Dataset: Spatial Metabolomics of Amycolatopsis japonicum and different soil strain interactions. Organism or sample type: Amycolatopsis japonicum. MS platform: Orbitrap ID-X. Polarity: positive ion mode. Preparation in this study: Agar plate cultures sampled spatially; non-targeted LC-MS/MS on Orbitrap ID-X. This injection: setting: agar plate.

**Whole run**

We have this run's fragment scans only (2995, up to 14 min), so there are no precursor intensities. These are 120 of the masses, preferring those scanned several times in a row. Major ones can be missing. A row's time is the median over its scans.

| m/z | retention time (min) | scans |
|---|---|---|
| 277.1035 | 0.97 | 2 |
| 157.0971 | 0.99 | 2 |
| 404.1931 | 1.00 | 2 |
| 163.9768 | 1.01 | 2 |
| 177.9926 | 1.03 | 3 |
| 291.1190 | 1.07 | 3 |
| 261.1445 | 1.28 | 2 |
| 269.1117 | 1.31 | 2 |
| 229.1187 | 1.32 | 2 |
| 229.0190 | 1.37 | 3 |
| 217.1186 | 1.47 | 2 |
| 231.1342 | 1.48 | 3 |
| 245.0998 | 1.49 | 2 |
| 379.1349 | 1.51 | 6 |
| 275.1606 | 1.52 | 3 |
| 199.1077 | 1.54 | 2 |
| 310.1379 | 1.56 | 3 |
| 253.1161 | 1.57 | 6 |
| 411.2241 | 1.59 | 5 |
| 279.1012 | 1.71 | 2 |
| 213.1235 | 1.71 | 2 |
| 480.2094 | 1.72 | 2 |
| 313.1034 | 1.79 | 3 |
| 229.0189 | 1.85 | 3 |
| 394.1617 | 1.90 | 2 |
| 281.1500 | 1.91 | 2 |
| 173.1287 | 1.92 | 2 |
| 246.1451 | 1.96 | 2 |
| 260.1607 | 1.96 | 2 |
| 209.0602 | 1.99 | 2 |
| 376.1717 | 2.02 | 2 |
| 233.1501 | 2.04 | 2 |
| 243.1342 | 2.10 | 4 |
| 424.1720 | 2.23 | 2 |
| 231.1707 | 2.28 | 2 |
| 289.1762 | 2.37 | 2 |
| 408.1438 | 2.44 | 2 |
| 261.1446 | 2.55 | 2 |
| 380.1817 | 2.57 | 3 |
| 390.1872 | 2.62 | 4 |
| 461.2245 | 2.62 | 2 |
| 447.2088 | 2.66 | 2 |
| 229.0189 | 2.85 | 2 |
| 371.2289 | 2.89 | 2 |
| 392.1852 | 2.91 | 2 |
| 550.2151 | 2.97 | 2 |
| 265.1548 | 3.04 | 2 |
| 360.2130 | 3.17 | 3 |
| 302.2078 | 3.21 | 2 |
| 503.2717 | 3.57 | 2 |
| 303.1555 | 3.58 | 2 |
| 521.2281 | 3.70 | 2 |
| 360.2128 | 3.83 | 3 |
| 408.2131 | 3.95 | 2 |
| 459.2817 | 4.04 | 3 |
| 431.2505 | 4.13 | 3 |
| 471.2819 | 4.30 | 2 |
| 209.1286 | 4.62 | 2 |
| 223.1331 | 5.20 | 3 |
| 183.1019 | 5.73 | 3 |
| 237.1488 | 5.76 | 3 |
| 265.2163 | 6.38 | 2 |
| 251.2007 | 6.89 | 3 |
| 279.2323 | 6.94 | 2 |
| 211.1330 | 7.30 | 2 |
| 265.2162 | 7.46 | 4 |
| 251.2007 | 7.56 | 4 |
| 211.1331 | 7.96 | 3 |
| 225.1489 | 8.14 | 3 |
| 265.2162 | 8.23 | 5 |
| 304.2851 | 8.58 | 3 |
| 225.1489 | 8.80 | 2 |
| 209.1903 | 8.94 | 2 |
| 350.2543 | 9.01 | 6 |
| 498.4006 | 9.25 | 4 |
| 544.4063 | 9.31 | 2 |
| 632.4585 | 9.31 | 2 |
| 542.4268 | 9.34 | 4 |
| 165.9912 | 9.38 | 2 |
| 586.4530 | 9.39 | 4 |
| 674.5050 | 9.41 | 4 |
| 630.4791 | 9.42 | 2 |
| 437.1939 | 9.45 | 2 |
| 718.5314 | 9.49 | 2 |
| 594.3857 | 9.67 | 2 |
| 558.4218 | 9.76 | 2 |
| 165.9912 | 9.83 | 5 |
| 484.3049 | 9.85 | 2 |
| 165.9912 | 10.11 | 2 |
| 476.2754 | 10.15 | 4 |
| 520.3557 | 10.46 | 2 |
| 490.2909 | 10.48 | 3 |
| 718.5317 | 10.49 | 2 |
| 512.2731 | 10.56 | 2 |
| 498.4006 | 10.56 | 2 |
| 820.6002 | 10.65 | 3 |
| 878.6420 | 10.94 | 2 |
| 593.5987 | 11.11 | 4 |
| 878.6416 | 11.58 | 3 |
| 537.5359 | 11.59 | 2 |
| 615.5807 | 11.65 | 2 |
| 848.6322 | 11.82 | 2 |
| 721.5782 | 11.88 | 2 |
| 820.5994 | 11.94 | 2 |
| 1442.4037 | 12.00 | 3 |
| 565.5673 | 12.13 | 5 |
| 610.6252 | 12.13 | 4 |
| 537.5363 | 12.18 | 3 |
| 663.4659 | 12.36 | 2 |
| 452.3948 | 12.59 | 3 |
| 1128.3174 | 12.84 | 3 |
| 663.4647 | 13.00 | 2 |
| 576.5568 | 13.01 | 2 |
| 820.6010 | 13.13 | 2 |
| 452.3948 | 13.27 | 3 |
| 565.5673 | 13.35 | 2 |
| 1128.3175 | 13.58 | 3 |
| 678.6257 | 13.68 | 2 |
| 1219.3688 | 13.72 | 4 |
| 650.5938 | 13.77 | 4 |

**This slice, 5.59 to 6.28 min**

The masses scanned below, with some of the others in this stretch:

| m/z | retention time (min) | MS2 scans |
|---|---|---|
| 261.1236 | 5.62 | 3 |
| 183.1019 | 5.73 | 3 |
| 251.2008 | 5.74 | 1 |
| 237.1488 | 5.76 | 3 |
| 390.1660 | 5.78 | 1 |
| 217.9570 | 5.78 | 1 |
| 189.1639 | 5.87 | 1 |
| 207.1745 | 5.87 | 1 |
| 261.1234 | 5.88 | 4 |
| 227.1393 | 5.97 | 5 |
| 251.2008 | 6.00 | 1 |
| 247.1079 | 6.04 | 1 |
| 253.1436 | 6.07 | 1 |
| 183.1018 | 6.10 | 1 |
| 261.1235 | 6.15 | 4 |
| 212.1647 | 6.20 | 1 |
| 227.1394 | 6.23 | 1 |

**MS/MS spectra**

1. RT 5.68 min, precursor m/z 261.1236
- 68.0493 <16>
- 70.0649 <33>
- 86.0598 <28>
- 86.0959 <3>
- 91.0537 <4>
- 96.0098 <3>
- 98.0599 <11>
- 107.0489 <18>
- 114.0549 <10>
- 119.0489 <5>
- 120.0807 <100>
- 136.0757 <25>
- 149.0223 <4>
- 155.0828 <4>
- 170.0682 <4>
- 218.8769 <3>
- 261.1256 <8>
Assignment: Ion formula C14H17N2O3+; adduct and structure open. Class: Carboxylic acids and derivatives.
Assigned peaks: 68.0493 C4H6N+ loss of C10H11NO3 | 70.0649 C4H8N+ loss of C10H9NO3 | 86.0598 C4H8NO+ loss of C10H9NO2 | 98.0599 C5H8NO+ loss of C9H9NO2 | 107.0489 C7H7O+ loss of C7H10N2O2 | 114.0549 C5H8NO2+ loss of C9H9NO | 119.0489 C8H7O+ loss of C6H10N2O2 | 120.0807 C8H10N+ loss of C6H7NO3 | 136.0757 C8H10NO+ loss of C6H7NO2 | 261.1256 precursor

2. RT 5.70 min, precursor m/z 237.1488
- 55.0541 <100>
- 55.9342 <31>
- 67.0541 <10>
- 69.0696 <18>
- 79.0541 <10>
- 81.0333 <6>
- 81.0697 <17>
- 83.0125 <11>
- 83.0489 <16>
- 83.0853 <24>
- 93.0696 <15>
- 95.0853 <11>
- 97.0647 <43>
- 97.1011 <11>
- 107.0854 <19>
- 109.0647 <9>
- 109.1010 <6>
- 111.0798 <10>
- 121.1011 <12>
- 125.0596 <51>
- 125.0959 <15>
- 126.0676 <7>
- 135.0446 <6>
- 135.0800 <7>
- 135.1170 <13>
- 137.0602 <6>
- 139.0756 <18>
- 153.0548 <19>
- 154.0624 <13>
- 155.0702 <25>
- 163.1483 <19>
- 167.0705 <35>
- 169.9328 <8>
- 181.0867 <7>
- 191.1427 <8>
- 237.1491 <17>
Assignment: Ion formula C14H21O3+; adduct and structure open. Class: Pyrans.
Assigned peaks: 55.0541 C4H7+ loss of C10H14O3 | 67.0541 C5H7+ loss of C9H14O3 | 69.0696 C5H9+ loss of C9H12O3 | 79.0541 C6H7+ loss of C8H14O3 | 81.0333 C5H5O+ loss of C9H16O2 | 81.0697 C6H9+ loss of C8H12O3 | 83.0125 C4H3O2+ loss of C10H18O | 83.0489 C5H7O+ loss of C9H14O2 | 83.0853 C6H11+ loss of C8H10O3 | 93.0696 C7H9+ loss of C7H12O3 | 95.0853 C7H11+ loss of C7H10O3 | 97.0647 C6H9O+ loss of C8H12O2 | 97.1011 C7H13+ loss of C7H8O3 | 107.0854 C8H11+ loss of C6H10O3 | 109.0647 C7H9O+ loss of C7H12O2 | 109.1010 C8H13+ loss of C6H8O3 | 111.0798 C7H11O+ loss of C7H10O2 | 121.1011 C9H13+ loss of C5H8O3 | 125.0596 C7H9O2+ loss of C7H12O | 125.0959 C8H13O+ loss of C6H8O2 | 135.0446 C8H7O2+ loss of C6H14O | 135.0800 C9H11O+ loss of C5H10O2 | 135.1170 C10H15+ loss of C4H6O3 | 137.0602 C8H9O2+ loss of C6H12O | 139.0756 C8H11O2+ loss of C6H10O | 153.0548 C8H9O3+ loss of C6H12 | 154.0624 C8H10O3+• | 155.0702 C8H11O3+ loss of C6H10 | 163.1483 C12H19+ loss of C2H2O3 | 167.0705 C9H11O3+ loss of C5H10 | 181.0867 C10H13O3+ loss of C4H8 | 191.1427 C13H19O+ loss of CH2O2 | 237.1491 precursor

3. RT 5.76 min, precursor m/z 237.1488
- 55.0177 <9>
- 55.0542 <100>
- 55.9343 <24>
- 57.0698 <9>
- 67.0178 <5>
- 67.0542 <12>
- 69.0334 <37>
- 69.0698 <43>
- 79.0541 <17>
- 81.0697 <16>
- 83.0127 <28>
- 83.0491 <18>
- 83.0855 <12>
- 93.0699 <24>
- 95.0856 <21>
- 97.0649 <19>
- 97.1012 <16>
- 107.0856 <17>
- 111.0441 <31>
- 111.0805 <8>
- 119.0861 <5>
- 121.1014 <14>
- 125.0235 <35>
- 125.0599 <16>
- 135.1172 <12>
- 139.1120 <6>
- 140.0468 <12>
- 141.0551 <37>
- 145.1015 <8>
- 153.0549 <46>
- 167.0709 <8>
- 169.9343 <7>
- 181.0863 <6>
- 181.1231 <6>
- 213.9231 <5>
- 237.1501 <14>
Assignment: Ion formula C14H21O3+; adduct and structure open.
Assigned peaks: 55.0177 C3H3O+ loss of C11H18O2 | 55.0542 C4H7+ loss of C10H14O3 | 57.0698 C4H9+ loss of C10H12O3 | 67.0178 C4H3O+ loss of C10H18O2 | 67.0542 C5H7+ loss of C9H14O3 | 69.0334 C4H5O+ loss of C10H16O2 | 69.0698 C5H9+ loss of C9H12O3 | 79.0541 C6H7+ loss of C8H14O3 | 81.0697 C6H9+ loss of C8H12O3 | 83.0127 C4H3O2+ loss of C10H18O | 83.0491 C5H7O+ loss of C9H14O2 | 83.0855 C6H11+ loss of C8H10O3 | 93.0699 C7H9+ loss of C7H12O3 | 95.0856 C7H11+ loss of C7H10O3 | 97.0649 C6H9O+ loss of C8H12O2 | 97.1012 C7H13+ loss of C7H8O3 | 107.0856 C8H11+ loss of C6H10O3 | 111.0441 C6H7O2+ loss of C8H14O | 111.0805 C7H11O+ loss of C7H10O2 | 119.0861 C9H11+ loss of C5H10O3 | 121.1014 C9H13+ loss of C5H8O3 | 125.0235 C6H5O3+ loss of C8H16 | 125.0599 C7H9O2+ loss of C7H12O | 135.1172 C10H15+ loss of C4H6O3 | 139.1120 C9H15O+ loss of C5H6O2 | 140.0468 C7H8O3+• | 141.0551 C7H9O3+ loss of C7H12 | 145.1015 C11H13+ loss of C3H8O3 | 153.0549 C8H9O3+ loss of C6H12 | 167.0709 C9H11O3+ loss of C5H10 | 181.0863 C10H13O3+ loss of C4H8 | 181.1231 C11H17O2+ loss of C3H4O | 237.1501 precursor

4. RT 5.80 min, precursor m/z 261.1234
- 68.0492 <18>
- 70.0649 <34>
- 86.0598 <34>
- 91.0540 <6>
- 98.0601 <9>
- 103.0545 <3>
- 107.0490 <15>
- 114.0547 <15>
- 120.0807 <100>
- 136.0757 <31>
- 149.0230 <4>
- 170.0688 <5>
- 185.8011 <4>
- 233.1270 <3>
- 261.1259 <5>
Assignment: Ion C14H17N2O3+, likely [M+H]+ of C14H16N2O3; structure open. Class: Carboxylic acids and derivatives.
Assigned peaks: 68.0492 C4H6N+ loss of C10H11NO3 | 70.0649 C4H8N+ loss of C10H9NO3 | 86.0598 C4H8NO+ loss of C10H9NO2 | 91.0540 C7H7+ loss of C7H10N2O3 | 98.0601 C5H8NO+ loss of C9H9NO2 | 107.0490 C7H7O+ loss of C7H10N2O2 | 114.0547 C5H8NO2+ loss of C9H9NO | 120.0807 C8H10N+ loss of C6H7NO3 | 136.0757 C8H10NO+ loss of C6H7NO2 | 149.0230 C8H5O3+ loss of C6H12N2 | 261.1259 precursor

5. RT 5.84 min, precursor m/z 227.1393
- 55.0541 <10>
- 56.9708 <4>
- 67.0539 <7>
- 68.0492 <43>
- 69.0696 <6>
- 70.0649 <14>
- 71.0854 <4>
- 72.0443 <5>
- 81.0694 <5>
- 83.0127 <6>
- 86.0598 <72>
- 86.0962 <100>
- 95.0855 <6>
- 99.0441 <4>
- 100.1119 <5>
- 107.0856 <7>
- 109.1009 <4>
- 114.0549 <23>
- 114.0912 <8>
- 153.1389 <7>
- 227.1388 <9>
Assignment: Tentative: cyclo(L-Leu-L-4-Hyp) (C11H18N2O3, [M+H]+), CC(C)CC1NC(=O)C2CC(O)CN2C1=O, or a close isomer. (Carboxylic acids and derivatives).
Assigned peaks: 67.0539 C5H7+ loss of C6H12N2O3 | 68.0492 C4H6N+ loss of C7H13NO3 | 69.0696 C5H9+ loss of C6H10N2O3 | 70.0649 C4H8N+ loss of C7H11NO3 | 72.0443 C3H6NO+ loss of C8H13NO2 | 81.0694 C6H9+ loss of C5H10N2O3 | 86.0598 C4H8NO+ loss of C7H11NO2 | 86.0962 C5H12N+ loss of C6H7NO3 | 107.0856 C8H11+ loss of C3H8N2O3 | 114.0549 C5H8NO2+ loss of C6H11NO | 114.0912 C6H12NO+ loss of C5H7NO2 | 153.1389 C9H17N2+ loss of C2H2O3 | 227.1388 precursor

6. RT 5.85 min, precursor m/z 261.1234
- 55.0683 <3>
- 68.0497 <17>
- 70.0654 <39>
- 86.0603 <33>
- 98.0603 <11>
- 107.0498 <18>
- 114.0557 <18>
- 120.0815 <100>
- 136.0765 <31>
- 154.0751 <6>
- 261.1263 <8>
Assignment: Ion C14H17N2O3+, likely [M+H]+ of C14H16N2O3; structure open. Class: Carboxylic acids and derivatives.
Assigned peaks: 68.0497 C4H6N+ loss of C10H11NO3 | 70.0654 C4H8N+ loss of C10H9NO3 | 86.0603 C4H8NO+ loss of C10H9NO2 | 98.0603 C5H8NO+ loss of C9H9NO2 | 107.0498 C7H7O+ loss of C7H10N2O2 | 114.0557 C5H8NO2+ loss of C9H9NO | 120.0815 C8H10N+ loss of C6H7NO3 | 136.0765 C8H10NO+ loss of C6H7NO2

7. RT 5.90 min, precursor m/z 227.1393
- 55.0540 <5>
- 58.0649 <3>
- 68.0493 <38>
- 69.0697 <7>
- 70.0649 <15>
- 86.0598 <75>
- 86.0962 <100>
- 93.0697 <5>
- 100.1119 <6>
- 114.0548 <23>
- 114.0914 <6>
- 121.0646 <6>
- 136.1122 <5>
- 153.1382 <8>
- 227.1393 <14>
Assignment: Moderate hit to cyclo(L-Leu-L-4-Hyp), CC(C)CC1NC(=O)C2CC(O)CN2C1=O; C11H18N2O3 as [M+H]+. The formula is firmer than the structure. (Carboxylic acids and derivatives).
Assigned peaks: 68.0493 C4H6N+ loss of C7H13NO3 | 86.0598 C4H8NO+ loss of C7H11NO2 | 86.0962 C5H12N+ loss of C6H7NO3 | 114.0548 C5H8NO2+ loss of C6H11NO | 114.0914 C6H12NO+ loss of C5H7NO2 | 136.1122 C9H14N+ loss of C2H5NO3 | 153.1382 C9H17N2+ loss of C2H2O3 | 227.1393 precursor

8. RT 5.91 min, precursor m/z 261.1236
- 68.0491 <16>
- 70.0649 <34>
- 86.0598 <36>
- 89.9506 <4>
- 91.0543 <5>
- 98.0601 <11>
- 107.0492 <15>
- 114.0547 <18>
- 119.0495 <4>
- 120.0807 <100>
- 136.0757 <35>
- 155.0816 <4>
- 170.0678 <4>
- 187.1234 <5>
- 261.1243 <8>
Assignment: Ion formula C14H17N2O3+; adduct and structure open. Class: Carboxylic acids and derivatives.
Assigned peaks: 68.0491 C4H6N+ loss of C10H11NO3 | 70.0649 C4H8N+ loss of C10H9NO3 | 86.0598 C4H8NO+ loss of C10H9NO2 | 91.0543 C7H7+ loss of C7H10N2O3 | 98.0601 C5H8NO+ loss of C9H9NO2 | 107.0492 C7H7O+ loss of C7H10N2O2 | 114.0547 C5H8NO2+ loss of C9H9NO | 119.0495 C8H7O+ loss of C6H10N2O2 | 120.0807 C8H10N+ loss of C6H7NO3 | 136.0757 C8H10NO+ loss of C6H7NO2 | 155.0816 C7H11N2O2+ loss of C7H6O | 187.1234 C12H15N2+ loss of C2H2O3 | 261.1243 precursor

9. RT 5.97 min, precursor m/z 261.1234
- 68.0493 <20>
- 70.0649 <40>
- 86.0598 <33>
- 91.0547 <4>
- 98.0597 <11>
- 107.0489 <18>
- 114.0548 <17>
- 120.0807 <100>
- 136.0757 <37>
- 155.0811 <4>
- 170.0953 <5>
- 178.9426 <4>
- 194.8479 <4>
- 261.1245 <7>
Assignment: Ion formula C14H17N2O3+; adduct and structure open. Class: Carboxylic acids and derivatives.
Assigned peaks: 68.0493 C4H6N+ loss of C10H11NO3 | 70.0649 C4H8N+ loss of C10H9NO3 | 86.0598 C4H8NO+ loss of C10H9NO2 | 91.0547 C7H7+ loss of C7H10N2O3 | 98.0597 C5H8NO+ loss of C9H9NO2 | 107.0489 C7H7O+ loss of C7H10N2O2 | 114.0548 C5H8NO2+ loss of C9H9NO | 120.0807 C8H10N+ loss of C6H7NO3 | 136.0757 C8H10NO+ loss of C6H7NO2 | 155.0811 C7H11N2O2+ loss of C7H6O | 261.1245 precursor

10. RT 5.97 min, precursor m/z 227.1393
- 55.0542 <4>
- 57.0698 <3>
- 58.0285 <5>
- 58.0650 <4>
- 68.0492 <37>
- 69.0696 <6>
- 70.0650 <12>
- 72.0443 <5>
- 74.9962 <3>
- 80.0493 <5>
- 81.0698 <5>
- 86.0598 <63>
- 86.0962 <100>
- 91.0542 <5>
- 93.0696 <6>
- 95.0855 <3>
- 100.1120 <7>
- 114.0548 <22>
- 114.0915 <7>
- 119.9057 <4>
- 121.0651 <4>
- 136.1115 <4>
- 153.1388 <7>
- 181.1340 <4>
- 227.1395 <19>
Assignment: Level 3: C11H18N2O3 | [M+H]+ | cyclo(L-Leu-L-4-Hyp) or isomer | CC(C)CC1NC(=O)C2CC(O)CN2C1=O. Compound class: Organic acids and derivatives > Carboxylic acids and derivatives.
Assigned peaks: 58.0650 C3H8N+ loss of C8H11NO3 | 68.0492 C4H6N+ loss of C7H13NO3 | 69.0696 C5H9+ loss of C6H10N2O3 | 70.0650 C4H8N+ loss of C7H11NO3 | 72.0443 C3H6NO+ loss of C8H13NO2 | 80.0493 C5H6N+ loss of C6H13NO3 | 81.0698 C6H9+ loss of C5H10N2O3 | 86.0598 C4H8NO+ loss of C7H11NO2 | 86.0962 C5H12N+ loss of C6H7NO3 | 93.0696 C7H9+ loss of C4H10N2O3 | 114.0548 C5H8NO2+ loss of C6H11NO | 114.0915 C6H12NO+ loss of C5H7NO2 | 136.1115 C9H14N+ loss of C2H5NO3 | 153.1388 C9H17N2+ loss of C2H2O3 | 181.1340 C10H17N2O+ loss of CH2O2 | 227.1395 precursor

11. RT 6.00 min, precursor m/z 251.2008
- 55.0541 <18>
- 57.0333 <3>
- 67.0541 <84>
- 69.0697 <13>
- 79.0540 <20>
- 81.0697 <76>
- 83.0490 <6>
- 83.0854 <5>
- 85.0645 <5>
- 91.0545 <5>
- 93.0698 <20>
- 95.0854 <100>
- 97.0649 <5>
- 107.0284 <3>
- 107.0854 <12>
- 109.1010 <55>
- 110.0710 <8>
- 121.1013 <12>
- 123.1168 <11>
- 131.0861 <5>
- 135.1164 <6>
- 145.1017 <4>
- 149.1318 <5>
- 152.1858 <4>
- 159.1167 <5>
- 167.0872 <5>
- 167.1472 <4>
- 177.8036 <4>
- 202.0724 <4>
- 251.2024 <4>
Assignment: Ion formula C16H27O2+; adduct and structure open. Class: Fatty Acyls.
Assigned peaks: 55.0541 C4H7+ loss of C12H20O2 | 67.0541 C5H7+ loss of C11H20O2 | 69.0697 C5H9+ loss of C11H18O2 | 79.0540 C6H7+ loss of C10H20O2 | 81.0697 C6H9+ loss of C10H18O2 | 83.0490 C5H7O+ loss of C11H20O | 83.0854 C6H11+ loss of C10H16O2 | 85.0645 C5H9O+ loss of C11H18O | 91.0545 C7H7+ loss of C9H20O2 | 93.0698 C7H9+ loss of C9H18O2 | 95.0854 C7H11+ loss of C9H16O2 | 97.0649 C6H9O+ loss of C10H18O | 107.0854 C8H11+ loss of C8H16O2 | 109.1010 C8H13+ loss of C8H14O2 | 121.1013 C9H13+ loss of C7H14O2 | 123.1168 C9H15+ loss of C7H12O2 | 131.0861 C10H11+ | 135.1164 C10H15+ loss of C6H12O2 | 149.1318 C11H17+ loss of C5H10O2 | 251.2024 precursor

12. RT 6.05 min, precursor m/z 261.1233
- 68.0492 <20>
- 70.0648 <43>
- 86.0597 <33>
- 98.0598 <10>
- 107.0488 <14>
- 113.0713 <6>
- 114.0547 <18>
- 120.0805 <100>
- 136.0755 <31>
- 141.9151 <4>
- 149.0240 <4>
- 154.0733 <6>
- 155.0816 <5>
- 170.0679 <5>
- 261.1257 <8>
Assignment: Ion C14H17N2O3+, likely [M+H]+ of C14H16N2O3; structure open. Class: Carboxylic acids and derivatives.
Assigned peaks: 68.0492 C4H6N+ loss of C10H11NO3 | 70.0648 C4H8N+ loss of C10H9NO3 | 86.0597 C4H8NO+ loss of C10H9NO2 | 98.0598 C5H8NO+ loss of C9H9NO2 | 107.0488 C7H7O+ loss of C7H10N2O2 | 113.0713 C5H9N2O+ loss of C9H8O2 | 114.0547 C5H8NO2+ loss of C9H9NO | 120.0805 C8H10N+ loss of C6H7NO3 | 136.0755 C8H10NO+ loss of C6H7NO2 | 149.0240 C8H5O3+ loss of C6H12N2 | 155.0816 C7H11N2O2+ loss of C7H6O | 261.1257 precursor

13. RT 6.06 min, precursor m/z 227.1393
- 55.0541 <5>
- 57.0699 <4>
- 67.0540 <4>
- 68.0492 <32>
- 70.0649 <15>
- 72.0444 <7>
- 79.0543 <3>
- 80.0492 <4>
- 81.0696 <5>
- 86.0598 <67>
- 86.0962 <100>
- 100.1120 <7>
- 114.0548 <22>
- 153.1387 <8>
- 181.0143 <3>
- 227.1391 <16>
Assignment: Tentative: cyclo(L-Leu-L-4-Hyp) (C11H18N2O3, [M+H]+), CC(C)CC1NC(=O)C2CC(O)CN2C1=O, or a close isomer. Compound class: Carboxylic acids and derivatives.
Assigned peaks: 67.0540 C5H7+ loss of C6H12N2O3 | 68.0492 C4H6N+ loss of C7H13NO3 | 70.0649 C4H8N+ loss of C7H11NO3 | 72.0444 C3H6NO+ loss of C8H13NO2 | 80.0492 C5H6N+ loss of C6H13NO3 | 81.0696 C6H9+ loss of C5H10N2O3 | 86.0598 C4H8NO+ loss of C7H11NO2 | 86.0962 C5H12N+ loss of C6H7NO3 | 114.0548 C5H8NO2+ loss of C6H11NO | 153.1387 C9H17N2+ loss of C2H2O3 | 227.1391 precursor

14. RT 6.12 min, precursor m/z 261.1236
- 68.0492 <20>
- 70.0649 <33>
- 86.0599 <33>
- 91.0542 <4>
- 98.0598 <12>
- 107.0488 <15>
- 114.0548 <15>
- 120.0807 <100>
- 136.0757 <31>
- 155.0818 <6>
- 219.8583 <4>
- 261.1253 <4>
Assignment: Ion C14H17N2O3+, likely [M+H]+ of C14H16N2O3; structure open. Class: Carboxylic acids and derivatives.
Assigned peaks: 68.0492 C4H6N+ loss of C10H11NO3 | 70.0649 C4H8N+ loss of C10H9NO3 | 86.0599 C4H8NO+ loss of C10H9NO2 | 98.0598 C5H8NO+ loss of C9H9NO2 | 107.0488 C7H7O+ loss of C7H10N2O2 | 114.0548 C5H8NO2+ loss of C9H9NO | 120.0807 C8H10N+ loss of C6H7NO3 | 136.0757 C8H10NO+ loss of C6H7NO2 | 155.0818 C7H11N2O2+ loss of C7H6O | 261.1253 precursor

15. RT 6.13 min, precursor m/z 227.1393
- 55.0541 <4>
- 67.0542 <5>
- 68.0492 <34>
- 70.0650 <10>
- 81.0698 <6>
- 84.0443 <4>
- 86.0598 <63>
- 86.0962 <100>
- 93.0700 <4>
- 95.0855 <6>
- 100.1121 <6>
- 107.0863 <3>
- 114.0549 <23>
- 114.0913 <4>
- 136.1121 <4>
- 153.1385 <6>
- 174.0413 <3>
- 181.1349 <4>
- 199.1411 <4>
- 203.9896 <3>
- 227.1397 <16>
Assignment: C11H18N2O3, [M+H]+: cyclo(L-Leu-L-4-Hyp) or an isomer (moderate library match). CC(C)CC1NC(=O)C2CC(O)CN2C1=O. Belongs to Carboxylic acids and derivatives.
Assigned peaks: 68.0492 C4H6N+ loss of C7H13NO3 | 86.0598 C4H8NO+ loss of C7H11NO2 | 86.0962 C5H12N+ loss of C6H7NO3 | 114.0549 C5H8NO2+ loss of C6H11NO | 114.0913 C6H12NO+ loss of C5H7NO2 | 136.1121 C9H14N+ loss of C2H5NO3 | 153.1385 C9H17N2+ loss of C2H2O3 | 227.1397 precursor

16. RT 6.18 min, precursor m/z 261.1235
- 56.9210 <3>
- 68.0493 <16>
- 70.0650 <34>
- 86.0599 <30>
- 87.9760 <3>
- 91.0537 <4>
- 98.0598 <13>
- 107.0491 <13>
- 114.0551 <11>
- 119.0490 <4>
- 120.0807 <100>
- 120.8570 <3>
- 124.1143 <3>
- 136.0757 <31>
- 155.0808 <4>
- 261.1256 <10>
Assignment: Ion formula C14H17N2O3+; adduct and structure open. Class: Carboxylic acids and derivatives.
Assigned peaks: 68.0493 C4H6N+ loss of C10H11NO3 | 70.0650 C4H8N+ loss of C10H9NO3 | 86.0599 C4H8NO+ loss of C10H9NO2 | 91.0537 C7H7+ loss of C7H10N2O3 | 98.0598 C5H8NO+ loss of C9H9NO2 | 107.0491 C7H7O+ loss of C7H10N2O2 | 114.0551 C5H8NO2+ loss of C9H9NO | 120.0807 C8H10N+ loss of C6H7NO3 | 136.0757 C8H10NO+ loss of C6H7NO2 | 155.0808 C7H11N2O2+ loss of C7H6O | 261.1256 precursor

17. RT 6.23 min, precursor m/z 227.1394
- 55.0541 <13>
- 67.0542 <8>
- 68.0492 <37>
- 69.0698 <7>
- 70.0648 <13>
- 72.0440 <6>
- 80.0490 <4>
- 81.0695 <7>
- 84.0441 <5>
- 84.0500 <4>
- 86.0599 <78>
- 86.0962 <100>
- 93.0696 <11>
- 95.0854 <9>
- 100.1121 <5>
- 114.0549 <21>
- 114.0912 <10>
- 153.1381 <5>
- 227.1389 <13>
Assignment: Level 3: C11H18N2O3 | [M+H]+ | cyclo(L-Leu-L-4-Hyp) or isomer | CC(C)CC1NC(=O)C2CC(O)CN2C1=O. (Organic acids and derivatives > Carboxylic acids and derivatives).
Assigned peaks: 67.0542 C5H7+ loss of C6H12N2O3 | 68.0492 C4H6N+ loss of C7H13NO3 | 69.0698 C5H9+ loss of C6H10N2O3 | 70.0648 C4H8N+ loss of C7H11NO3 | 72.0440 C3H6NO+ loss of C8H13NO2 | 80.0490 C5H6N+ loss of C6H13NO3 | 81.0695 C6H9+ loss of C5H10N2O3 | 86.0599 C4H8NO+ loss of C7H11NO2 | 86.0962 C5H12N+ loss of C6H7NO3 | 93.0696 C7H9+ loss of C4H10N2O3 | 114.0549 C5H8NO2+ loss of C6H11NO | 114.0912 C6H12NO+ loss of C5H7NO2 | 153.1381 C9H17N2+ loss of C2H2O3 | 227.1389 precursor

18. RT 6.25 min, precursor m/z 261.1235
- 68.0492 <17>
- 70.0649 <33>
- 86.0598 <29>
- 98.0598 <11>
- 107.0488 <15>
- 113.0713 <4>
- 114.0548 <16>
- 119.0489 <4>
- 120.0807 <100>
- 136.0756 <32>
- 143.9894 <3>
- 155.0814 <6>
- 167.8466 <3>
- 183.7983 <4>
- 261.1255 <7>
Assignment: Ion formula C14H17N2O3+; adduct and structure open. Class: Carboxylic acids and derivatives.
Assigned peaks: 68.0492 C4H6N+ loss of C10H11NO3 | 70.0649 C4H8N+ loss of C10H9NO3 | 86.0598 C4H8NO+ loss of C10H9NO2 | 98.0598 C5H8NO+ loss of C9H9NO2 | 107.0488 C7H7O+ loss of C7H10N2O2 | 114.0548 C5H8NO2+ loss of C9H9NO | 119.0489 C8H7O+ loss of C6H10N2O2 | 120.0807 C8H10N+ loss of C6H7NO3 | 136.0756 C8H10NO+ loss of C6H7NO2 | 155.0814 C7H11N2O2+ loss of C7H6O | 261.1255 precursor

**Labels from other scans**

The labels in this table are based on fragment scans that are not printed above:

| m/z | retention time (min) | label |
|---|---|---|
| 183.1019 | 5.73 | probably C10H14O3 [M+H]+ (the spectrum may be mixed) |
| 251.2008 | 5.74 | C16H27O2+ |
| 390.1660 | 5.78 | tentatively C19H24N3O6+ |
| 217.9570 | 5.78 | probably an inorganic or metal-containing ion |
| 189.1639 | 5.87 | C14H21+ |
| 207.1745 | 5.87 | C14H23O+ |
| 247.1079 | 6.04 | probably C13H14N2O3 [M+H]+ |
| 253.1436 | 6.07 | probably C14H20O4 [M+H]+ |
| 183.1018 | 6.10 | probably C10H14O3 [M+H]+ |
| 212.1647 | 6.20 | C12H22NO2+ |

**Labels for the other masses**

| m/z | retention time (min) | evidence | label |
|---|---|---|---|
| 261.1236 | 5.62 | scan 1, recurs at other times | C14H17N2O3+ (perhaps background, or a peak's tail) |
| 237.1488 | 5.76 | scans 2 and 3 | C14H21O3+ |
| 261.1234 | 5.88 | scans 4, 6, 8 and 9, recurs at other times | probably C14H16N2O3 [M+H]+ (perhaps background, or a peak's tail) |
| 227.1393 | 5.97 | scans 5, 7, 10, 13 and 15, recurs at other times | tentatively cyclo(L-Leu-L-4-Hyp) or an isomer, C11H18N2O3 [M+H]+ (perhaps background, or a peak's tail) |
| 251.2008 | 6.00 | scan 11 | C16H27O2+ |
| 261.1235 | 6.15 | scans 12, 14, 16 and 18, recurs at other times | probably C14H16N2O3 [M+H]+ (perhaps background, or a peak's tail) |
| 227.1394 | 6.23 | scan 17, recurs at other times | tentatively cyclo(L-Leu-L-4-Hyp) or an isomer, C11H18N2O3 [M+H]+ (perhaps background, or a peak's tail) |